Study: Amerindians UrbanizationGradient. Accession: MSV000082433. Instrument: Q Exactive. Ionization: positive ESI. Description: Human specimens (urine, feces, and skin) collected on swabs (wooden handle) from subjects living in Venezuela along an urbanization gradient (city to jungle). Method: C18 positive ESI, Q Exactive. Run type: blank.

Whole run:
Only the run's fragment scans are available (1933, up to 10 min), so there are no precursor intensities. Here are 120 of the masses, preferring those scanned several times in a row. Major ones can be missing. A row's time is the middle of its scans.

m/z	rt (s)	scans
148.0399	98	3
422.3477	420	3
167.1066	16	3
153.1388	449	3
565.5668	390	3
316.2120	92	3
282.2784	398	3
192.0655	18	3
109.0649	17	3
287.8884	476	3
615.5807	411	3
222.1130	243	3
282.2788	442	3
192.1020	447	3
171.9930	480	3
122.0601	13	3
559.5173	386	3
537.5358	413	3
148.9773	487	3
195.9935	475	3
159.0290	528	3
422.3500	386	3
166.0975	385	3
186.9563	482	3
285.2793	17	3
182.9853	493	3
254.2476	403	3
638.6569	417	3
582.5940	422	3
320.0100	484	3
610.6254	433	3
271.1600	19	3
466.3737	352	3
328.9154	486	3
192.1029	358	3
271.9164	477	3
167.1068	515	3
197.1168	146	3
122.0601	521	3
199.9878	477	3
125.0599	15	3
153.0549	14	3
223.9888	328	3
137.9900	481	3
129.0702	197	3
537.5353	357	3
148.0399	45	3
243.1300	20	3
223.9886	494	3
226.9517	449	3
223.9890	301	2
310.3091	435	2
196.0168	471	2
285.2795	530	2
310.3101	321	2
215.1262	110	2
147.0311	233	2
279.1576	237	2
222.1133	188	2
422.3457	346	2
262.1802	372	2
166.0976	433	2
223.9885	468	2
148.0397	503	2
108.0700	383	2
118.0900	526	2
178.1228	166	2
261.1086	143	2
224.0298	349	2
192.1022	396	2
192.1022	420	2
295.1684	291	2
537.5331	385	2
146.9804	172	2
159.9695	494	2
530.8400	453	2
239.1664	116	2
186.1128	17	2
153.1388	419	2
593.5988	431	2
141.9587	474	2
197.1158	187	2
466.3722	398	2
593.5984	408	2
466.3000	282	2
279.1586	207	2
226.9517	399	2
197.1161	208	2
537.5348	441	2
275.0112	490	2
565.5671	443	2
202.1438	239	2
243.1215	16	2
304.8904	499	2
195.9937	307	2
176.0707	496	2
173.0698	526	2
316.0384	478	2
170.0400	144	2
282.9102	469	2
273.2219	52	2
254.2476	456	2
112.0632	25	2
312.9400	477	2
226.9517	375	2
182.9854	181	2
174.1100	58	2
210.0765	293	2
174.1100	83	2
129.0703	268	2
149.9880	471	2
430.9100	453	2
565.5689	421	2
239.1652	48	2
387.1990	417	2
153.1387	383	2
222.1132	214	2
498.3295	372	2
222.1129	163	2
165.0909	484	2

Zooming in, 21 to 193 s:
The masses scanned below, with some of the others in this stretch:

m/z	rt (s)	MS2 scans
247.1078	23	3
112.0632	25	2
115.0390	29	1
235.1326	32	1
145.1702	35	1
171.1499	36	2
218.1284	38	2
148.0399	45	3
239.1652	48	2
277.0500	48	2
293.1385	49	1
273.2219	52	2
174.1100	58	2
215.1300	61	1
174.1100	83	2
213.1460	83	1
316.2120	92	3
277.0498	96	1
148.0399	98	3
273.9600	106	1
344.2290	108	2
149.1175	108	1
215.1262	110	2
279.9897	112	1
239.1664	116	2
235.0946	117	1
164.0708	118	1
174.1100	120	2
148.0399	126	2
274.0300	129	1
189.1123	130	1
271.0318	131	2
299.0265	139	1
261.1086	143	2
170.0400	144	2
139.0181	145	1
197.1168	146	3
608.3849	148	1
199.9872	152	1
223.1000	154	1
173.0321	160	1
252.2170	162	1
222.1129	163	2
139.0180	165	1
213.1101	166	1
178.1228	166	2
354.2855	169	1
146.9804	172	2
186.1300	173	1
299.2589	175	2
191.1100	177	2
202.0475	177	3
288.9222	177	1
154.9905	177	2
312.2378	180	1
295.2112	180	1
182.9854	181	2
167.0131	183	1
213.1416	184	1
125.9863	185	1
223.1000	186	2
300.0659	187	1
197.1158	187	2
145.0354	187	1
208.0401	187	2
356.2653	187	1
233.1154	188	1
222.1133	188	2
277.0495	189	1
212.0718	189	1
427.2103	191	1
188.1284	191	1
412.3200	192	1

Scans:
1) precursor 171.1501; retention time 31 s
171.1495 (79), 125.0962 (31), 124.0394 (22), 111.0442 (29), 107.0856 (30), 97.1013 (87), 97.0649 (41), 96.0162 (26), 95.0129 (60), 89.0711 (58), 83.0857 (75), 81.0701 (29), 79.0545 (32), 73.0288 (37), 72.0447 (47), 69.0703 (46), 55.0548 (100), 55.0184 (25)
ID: Composition C9H19N2O+; not identified further.
Peaks:
  55.0184 = C3H3O+
  55.0548 = C4H7+
  69.0703 = C5H9+
  72.0447 = C3H6NO+
  79.0545 = C6H7+
  81.0701 = C6H9+
  83.0857 = C6H11+
  89.0711 = C3H9N2O+
  97.0649 = C6H9O+
  97.1013 = C7H13+
  107.0856 = C8H11+
  125.0962 = C8H13O+
  171.1495 = C9H19N2O+ (precursor)

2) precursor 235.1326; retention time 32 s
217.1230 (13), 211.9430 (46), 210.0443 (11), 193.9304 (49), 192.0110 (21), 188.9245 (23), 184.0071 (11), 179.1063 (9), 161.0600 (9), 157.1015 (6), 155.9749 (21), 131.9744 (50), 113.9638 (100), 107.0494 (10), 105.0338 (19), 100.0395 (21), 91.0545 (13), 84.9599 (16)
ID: Composition C14H19O3+; not identified further. This scan alone may not settle the call. Much of the strong signal is not assigned to this ion.

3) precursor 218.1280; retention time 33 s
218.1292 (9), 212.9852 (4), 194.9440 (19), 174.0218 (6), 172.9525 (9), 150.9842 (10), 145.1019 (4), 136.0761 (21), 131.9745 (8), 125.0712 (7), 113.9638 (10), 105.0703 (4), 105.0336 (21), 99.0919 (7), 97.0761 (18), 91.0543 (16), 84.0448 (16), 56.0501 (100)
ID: [M+H]+ of C12H15N3O: Noramidopyrine, CNc1c(C)n(C)n(-c2ccccc2)c1=O, or an isomer much like it.
Candidates for C12H15N3O [M+H]+, with the chance of each:
  Noramidopyrine, CNc1c(C)n(C)n(-c2ccccc2)c1=O: 0.33
  not listed: 0.67
Peaks:
  56.0501 = C3H6N+
  84.0448 = C4H6NO+
  91.0543 = C7H7+
  97.0761 = C5H9N2+
  99.0919 = C5H11N2+
  105.0336 = C7H5O+
  105.0703 = C8H9+
  125.0712 = C6H9N2O+
  136.0761 = C8H10NO+
  218.1292 = C12H16N3O+ (precursor)

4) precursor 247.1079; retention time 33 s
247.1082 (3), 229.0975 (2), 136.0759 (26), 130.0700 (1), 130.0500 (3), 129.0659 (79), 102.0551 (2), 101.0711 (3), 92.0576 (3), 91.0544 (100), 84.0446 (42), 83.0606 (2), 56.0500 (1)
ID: [M+H]+, C13H14N2O3, O=C1CCC(NC(=O)Cc2ccccc2)C(=O)N1, Antineoplaston A10 [level 2]. Compound class: Organic acids and derivatives > Carboxylic acids and derivatives.
Peaks:
  56.0500 = C3H6N+
  83.0606 = C4H7N2+
  84.0446 = C4H6NO+
  91.0544 = C7H7+ benzyl/tropylium
  101.0711 = C4H9N2O+
  129.0659 = C5H9N2O2+ from *NC1CCC(=O)NC1=O
  136.0759 = C8H10NO+ from *NC(=O)Cc1ccccc1
  229.0975 = C13H13N2O2+
  247.1082 = C13H15N2O3+ (precursor)

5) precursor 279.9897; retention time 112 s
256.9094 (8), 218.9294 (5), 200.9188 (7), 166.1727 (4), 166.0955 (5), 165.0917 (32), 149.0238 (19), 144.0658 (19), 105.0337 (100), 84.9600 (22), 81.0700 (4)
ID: Not annotated.

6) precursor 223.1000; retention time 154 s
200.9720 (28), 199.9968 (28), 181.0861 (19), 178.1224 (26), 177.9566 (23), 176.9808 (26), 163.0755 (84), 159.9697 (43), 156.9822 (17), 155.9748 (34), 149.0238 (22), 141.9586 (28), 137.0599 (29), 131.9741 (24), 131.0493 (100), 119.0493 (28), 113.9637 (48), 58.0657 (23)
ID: Fragments with one fitting formula: 58.0657 C3H8N+.

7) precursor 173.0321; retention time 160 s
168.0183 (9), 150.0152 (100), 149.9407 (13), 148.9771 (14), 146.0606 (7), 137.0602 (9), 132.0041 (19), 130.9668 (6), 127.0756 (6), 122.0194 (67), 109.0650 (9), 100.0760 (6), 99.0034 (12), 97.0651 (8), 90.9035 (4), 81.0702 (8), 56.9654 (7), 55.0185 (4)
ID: No annotation.

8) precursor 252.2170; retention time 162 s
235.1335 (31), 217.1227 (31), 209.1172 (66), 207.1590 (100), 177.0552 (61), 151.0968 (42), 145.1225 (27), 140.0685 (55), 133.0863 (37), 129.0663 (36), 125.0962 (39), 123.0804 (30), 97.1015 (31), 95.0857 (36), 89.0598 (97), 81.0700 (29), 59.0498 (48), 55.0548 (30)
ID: Neutral losses: C2H7N to 207.1590.

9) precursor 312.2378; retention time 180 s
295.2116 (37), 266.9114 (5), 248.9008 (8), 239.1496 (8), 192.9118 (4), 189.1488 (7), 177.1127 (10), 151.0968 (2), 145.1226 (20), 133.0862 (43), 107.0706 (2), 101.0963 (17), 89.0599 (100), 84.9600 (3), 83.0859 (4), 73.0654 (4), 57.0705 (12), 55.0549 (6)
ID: Likely 2-[2-[2-[2-(2-butoxyethoxy)ethoxy]ethoxy]ethoxy]ethanol, CCCCOCCOCCOCCOCCOCCO (C14H30O6, [M+NH4]+).
Candidates for C14H30O6 [M+NH4]+, with the chance of each:
  2-[2-[2-[2-(2-butoxyethoxy)ethoxy]ethoxy]ethoxy]ethanol, CCCCOCCOCCOCCOCCOCCO: 0.73
  not listed: 0.27
Peaks:
  55.0549 = C4H7+
  57.0705 = C4H9+ from *CCCC
  73.0654 = C4H9O+ from *OCCCC
  83.0859 = C6H11+
  89.0599 = C4H9O2+ from *CCOCCO
  101.0963 = C6H13O+ from *CCOCCCC
  133.0862 = C6H13O3+ from *CCOCCOCCO
  145.1226 = C8H17O2+ from *CCOCCOCCCC
  239.1496 = C10H23O6+ from *OCCOCCOCCOCCOCCO
  295.2116 = C14H31O6+

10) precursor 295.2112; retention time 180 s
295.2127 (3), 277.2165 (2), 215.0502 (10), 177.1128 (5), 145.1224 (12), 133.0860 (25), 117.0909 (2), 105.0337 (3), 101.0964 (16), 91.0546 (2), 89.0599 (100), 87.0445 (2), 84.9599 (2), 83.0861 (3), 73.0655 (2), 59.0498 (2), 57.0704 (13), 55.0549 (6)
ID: Comes out with scan 9, and together they fit one molecule, C14H30O6, as [M+NH4]+ there and [M+H]+ here. [M+H]+ of C14H30O6; best candidate, uncertain: 2-[2-[2-[2-(2-butoxyethoxy)ethoxy]ethoxy]ethoxy]ethanol, CCCCOCCOCCOCCOCCOCCO.
Candidates for C14H30O6 [M+H]+, with the chance of each:
  2-[2-[2-[2-(2-butoxyethoxy)ethoxy]ethoxy]ethoxy]ethanol, CCCCOCCOCCOCCOCCOCCO: 0.67
  not listed: 0.33
Peaks:
  55.0549 = C4H7+
  57.0704 = C4H9+
  89.0599 = C4H9O2+
  101.0964 = C6H13O+
  133.0860 = C6H13O3+
  145.1224 = C8H17O2+
  177.1128 = C8H17O4+
  295.2127 = C14H31O6+ (precursor)

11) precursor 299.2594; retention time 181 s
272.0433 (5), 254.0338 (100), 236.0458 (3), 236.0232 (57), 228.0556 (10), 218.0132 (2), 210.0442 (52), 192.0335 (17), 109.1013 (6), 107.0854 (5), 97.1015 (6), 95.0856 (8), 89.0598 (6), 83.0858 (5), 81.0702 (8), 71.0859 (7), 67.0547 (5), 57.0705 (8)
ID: Ion C18H35O3+, likely [M+H]+ of C18H34O3; structure open. Much of the strong signal is not assigned to this ion.

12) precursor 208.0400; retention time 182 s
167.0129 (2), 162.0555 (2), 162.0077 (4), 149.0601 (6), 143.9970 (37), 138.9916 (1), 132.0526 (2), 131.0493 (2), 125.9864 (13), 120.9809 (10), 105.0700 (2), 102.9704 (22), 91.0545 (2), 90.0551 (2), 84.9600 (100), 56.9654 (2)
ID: Likely calcium adduct ion: CaC7H10N3O2+.

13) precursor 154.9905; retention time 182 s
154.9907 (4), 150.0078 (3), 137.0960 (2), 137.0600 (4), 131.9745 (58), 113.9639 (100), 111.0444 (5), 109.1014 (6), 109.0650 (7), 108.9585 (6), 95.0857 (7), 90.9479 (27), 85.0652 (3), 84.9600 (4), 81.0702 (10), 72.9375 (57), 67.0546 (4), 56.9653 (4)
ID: Likely inorganic or metal-containing ion.

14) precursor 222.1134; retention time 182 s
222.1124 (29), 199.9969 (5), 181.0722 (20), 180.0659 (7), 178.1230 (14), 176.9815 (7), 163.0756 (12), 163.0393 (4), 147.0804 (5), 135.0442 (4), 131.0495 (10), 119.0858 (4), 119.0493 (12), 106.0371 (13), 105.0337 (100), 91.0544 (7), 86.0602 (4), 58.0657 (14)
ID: Composition C12H16NO3+; not identified further. This scan alone may not settle the call.
Candidates for C12H16NO3 [M]+, with the chance of each:
  C[N+](C)(C)CC(=O)c1ccc(C(=O)O)cc1 (in silico): 0.08
  C[N+](C)(C)C(C(=O)O)C(=O)c1ccccc1 (in silico): 0.05
  not listed: 0.87
Peaks:
  58.0657 = C3H8N+
  86.0602 = C4H8NO+
  91.0544 = C7H7+
  105.0337 = C7H5O+
  119.0493 = C8H7O+
  131.0495 = C9H7O+
  147.0804 = C10H11O+
  163.0393 = C9H7O3+
  163.0756 = C10H11O2+
  178.1230 = C11H16NO+
  180.0659 = C9H10NO3+
  222.1124 = C12H16NO3+ (precursor)

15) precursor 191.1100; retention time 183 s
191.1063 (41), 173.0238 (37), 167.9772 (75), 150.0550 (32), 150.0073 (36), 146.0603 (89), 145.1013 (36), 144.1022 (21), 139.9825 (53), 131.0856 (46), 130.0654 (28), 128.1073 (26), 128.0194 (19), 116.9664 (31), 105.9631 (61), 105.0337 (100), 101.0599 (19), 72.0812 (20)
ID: Fragments with one fitting formula: 128.1073 C7H14NO+, 101.0599 C5H9O2+.

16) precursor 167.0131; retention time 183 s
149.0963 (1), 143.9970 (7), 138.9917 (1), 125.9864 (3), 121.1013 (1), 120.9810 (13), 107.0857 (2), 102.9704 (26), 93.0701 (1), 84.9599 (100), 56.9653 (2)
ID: Likely inorganic or metal-containing ion.

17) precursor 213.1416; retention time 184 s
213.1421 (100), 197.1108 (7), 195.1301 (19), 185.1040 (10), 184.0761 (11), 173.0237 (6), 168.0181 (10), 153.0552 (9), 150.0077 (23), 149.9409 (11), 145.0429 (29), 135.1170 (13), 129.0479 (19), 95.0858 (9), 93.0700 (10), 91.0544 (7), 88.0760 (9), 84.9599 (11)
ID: Neutral losses: H2O to 195.1301. Fragments with one fitting formula: 135.1170 C10H15+, 95.0858 C7H11+, 93.0700 C7H9+.

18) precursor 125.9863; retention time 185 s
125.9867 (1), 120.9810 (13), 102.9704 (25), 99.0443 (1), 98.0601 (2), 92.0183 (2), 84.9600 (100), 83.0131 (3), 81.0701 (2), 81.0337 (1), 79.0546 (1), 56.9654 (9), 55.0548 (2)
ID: Likely calcium adduct ion: CaC3H4NO2+.

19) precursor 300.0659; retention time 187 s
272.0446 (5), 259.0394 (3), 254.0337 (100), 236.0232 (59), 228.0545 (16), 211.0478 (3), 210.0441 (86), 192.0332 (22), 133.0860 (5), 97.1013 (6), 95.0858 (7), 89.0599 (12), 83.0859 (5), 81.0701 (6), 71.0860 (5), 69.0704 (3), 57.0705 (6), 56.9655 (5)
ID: Fragments with one fitting formula: 97.1013 C7H13+, 95.0858 C7H11+, 89.0599 C4H9O2+, 83.0859 C6H11+, 81.0701 C6H9+, 71.0860 C5H11+, 57.0705 C4H9+.

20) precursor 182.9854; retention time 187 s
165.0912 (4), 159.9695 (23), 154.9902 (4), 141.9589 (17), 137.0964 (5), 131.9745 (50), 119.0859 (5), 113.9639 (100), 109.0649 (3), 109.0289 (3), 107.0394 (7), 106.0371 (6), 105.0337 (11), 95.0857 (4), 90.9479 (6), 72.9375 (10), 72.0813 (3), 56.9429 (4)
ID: Likely iron adduct ion: FeC5H7N2O2+. This scan alone may not settle the call.

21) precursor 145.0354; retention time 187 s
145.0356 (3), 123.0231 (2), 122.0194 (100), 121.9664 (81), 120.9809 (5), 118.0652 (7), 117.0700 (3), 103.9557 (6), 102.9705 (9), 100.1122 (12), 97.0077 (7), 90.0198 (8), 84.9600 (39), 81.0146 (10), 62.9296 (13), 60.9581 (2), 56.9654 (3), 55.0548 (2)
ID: No confident match or formula.

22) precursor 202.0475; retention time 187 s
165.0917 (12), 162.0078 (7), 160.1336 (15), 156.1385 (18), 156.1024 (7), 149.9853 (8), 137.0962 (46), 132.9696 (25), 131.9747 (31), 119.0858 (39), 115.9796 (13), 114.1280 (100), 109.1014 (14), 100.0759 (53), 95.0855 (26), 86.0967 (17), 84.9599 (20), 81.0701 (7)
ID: No confident match or formula.

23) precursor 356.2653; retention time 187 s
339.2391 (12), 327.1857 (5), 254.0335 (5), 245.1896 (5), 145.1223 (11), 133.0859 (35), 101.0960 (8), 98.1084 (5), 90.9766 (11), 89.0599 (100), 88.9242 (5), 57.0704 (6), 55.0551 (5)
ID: [M+NH4]+ of C16H34O7; best candidate, uncertain: CCCCOCCOCCOCCOCCOCCOCCO. Class: Organooxygen compounds.
Candidates for C16H34O7 [M+NH4]+, with the chance of each:
  CCCCOCCOCCOCCOCCOCCOCCO: 0.56
  not listed: 0.44
Peaks:
  55.0551 = C4H7+
  57.0704 = C4H9+
  89.0599 = C4H9O2+
  101.0960 = C6H13O+
  133.0859 = C6H13O3+
  145.1223 = C8H17O2+
  339.2391 = C16H35O7+

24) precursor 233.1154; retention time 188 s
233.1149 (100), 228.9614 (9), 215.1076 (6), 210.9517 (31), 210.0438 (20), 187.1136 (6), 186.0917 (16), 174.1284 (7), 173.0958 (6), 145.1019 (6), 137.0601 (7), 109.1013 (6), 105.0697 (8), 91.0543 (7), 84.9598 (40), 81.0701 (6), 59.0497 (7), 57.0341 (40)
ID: Ion formula probably C12H18NaO3+. This scan alone may not settle the call.

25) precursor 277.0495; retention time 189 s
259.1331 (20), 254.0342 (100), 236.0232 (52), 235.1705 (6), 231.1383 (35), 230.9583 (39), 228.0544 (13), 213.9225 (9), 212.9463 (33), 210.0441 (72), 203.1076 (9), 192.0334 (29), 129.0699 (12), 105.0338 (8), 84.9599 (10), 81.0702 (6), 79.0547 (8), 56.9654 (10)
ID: Ion formula probably C17H9O4+. May be an in-source fragment. Much of the strong signal is not assigned to this ion.

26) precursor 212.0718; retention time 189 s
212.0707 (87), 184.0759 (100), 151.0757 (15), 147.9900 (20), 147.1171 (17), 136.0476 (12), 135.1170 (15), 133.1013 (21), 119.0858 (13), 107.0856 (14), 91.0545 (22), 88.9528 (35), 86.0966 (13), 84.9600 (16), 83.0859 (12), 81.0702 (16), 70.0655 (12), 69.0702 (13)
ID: Neutral losses: CO to 184.0759. Fragments with one fitting formula: 133.1013 C10H13+, 91.0545 C7H7+, 70.0655 C4H8N+.

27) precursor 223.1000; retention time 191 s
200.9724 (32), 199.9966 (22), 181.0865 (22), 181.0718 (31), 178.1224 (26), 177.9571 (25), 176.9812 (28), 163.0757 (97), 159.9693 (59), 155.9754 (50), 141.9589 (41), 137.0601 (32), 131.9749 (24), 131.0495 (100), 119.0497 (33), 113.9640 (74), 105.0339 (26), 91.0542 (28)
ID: Fragments with one fitting formula: 91.0542 C7H7+.

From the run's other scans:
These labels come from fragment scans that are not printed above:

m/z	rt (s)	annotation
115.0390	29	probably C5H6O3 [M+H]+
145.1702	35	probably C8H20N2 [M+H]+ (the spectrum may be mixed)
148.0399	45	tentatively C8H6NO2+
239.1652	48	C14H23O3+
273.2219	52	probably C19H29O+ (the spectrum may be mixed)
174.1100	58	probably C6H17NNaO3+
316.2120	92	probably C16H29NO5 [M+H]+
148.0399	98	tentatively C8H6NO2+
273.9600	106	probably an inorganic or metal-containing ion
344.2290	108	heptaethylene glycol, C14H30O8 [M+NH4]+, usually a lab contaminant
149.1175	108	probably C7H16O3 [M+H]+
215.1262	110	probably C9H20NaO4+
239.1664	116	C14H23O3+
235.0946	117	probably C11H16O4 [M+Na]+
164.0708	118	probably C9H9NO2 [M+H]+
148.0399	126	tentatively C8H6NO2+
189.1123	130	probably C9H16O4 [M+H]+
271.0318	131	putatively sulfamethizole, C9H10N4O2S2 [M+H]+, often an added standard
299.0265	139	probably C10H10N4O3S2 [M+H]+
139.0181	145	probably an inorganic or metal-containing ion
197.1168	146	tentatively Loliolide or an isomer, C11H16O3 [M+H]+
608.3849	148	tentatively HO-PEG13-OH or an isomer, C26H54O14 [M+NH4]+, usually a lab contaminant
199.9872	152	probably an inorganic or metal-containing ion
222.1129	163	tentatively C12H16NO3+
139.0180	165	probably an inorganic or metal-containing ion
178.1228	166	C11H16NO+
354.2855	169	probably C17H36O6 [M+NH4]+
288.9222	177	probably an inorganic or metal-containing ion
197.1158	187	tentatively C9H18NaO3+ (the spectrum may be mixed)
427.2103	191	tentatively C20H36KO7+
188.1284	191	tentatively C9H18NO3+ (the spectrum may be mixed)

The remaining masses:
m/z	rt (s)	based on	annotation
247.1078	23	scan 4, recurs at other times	putatively Antineoplaston A10, C13H14N2O3 [M+H]+ (perhaps background, or a peak's tail)
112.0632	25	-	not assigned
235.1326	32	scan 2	probably C14H19O3+ (the spectrum may be mixed)
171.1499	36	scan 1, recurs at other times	C9H19N2O+ (perhaps background, or a peak's tail)
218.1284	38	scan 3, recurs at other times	Noramidopyrine or an isomer, C12H15N3O [M+H]+ (perhaps background, or a peak's tail)
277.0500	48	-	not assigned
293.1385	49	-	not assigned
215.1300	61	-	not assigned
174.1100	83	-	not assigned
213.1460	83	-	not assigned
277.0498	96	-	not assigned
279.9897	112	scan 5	not assigned
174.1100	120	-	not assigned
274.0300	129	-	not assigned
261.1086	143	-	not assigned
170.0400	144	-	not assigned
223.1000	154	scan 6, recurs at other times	not assigned (perhaps background, or a peak's tail)
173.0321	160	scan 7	not assigned
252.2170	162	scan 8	not assigned
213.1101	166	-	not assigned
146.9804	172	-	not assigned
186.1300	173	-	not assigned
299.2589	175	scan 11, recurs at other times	probably C18H34O3 [M+H]+ (the spectrum may be mixed) (perhaps background, or a peak's tail)
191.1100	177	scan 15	not assigned
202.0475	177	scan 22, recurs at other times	not assigned (perhaps background, or a peak's tail)
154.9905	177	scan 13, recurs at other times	probably an inorganic or metal-containing ion (perhaps background, or a peak's tail)
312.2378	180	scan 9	likely 2-[2-[2-[2-(2-butoxyethoxy)ethoxy]ethoxy]ethoxy]ethanol, C14H30O6 [M+NH4]+, usually a lab contaminant
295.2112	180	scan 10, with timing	probably [M+H]+ of the molecule that gives 312.2378 (C14H30O6), usually a lab contaminant
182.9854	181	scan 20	probably an iron adduct ion
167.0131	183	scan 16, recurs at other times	probably an inorganic or metal-containing ion (perhaps background, or a peak's tail)
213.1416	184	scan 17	not assigned
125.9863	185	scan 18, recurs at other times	probably a calcium adduct ion (perhaps background, or a peak's tail)
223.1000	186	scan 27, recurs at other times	not assigned (perhaps background, or a peak's tail)
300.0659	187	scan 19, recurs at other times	not assigned (perhaps background, or a peak's tail)
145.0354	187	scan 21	not assigned
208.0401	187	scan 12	probably a calcium adduct ion
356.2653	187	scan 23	tentatively CCCCOCCOCCOCCOCCOCCOCCO, C16H34O7 [M+NH4]+, usually a lab contaminant
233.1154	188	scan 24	tentatively C12H18NaO3+
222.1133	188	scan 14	probably C12H16NO3+
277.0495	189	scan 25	tentatively C17H9O4+ (the spectrum may be mixed)
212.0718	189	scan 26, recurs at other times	not assigned (perhaps background, or a peak's tail)
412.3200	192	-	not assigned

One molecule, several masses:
- At 180 s, 2 masses probably come from one molecule, likely 2-[2-[2-[2-(2-butoxyethoxy)ethoxy]ethoxy]ethoxy]ethanol (C14H30O6), usually a lab contaminant: 312.2378 [M+NH4]+ and 295.2112 [M+H]+.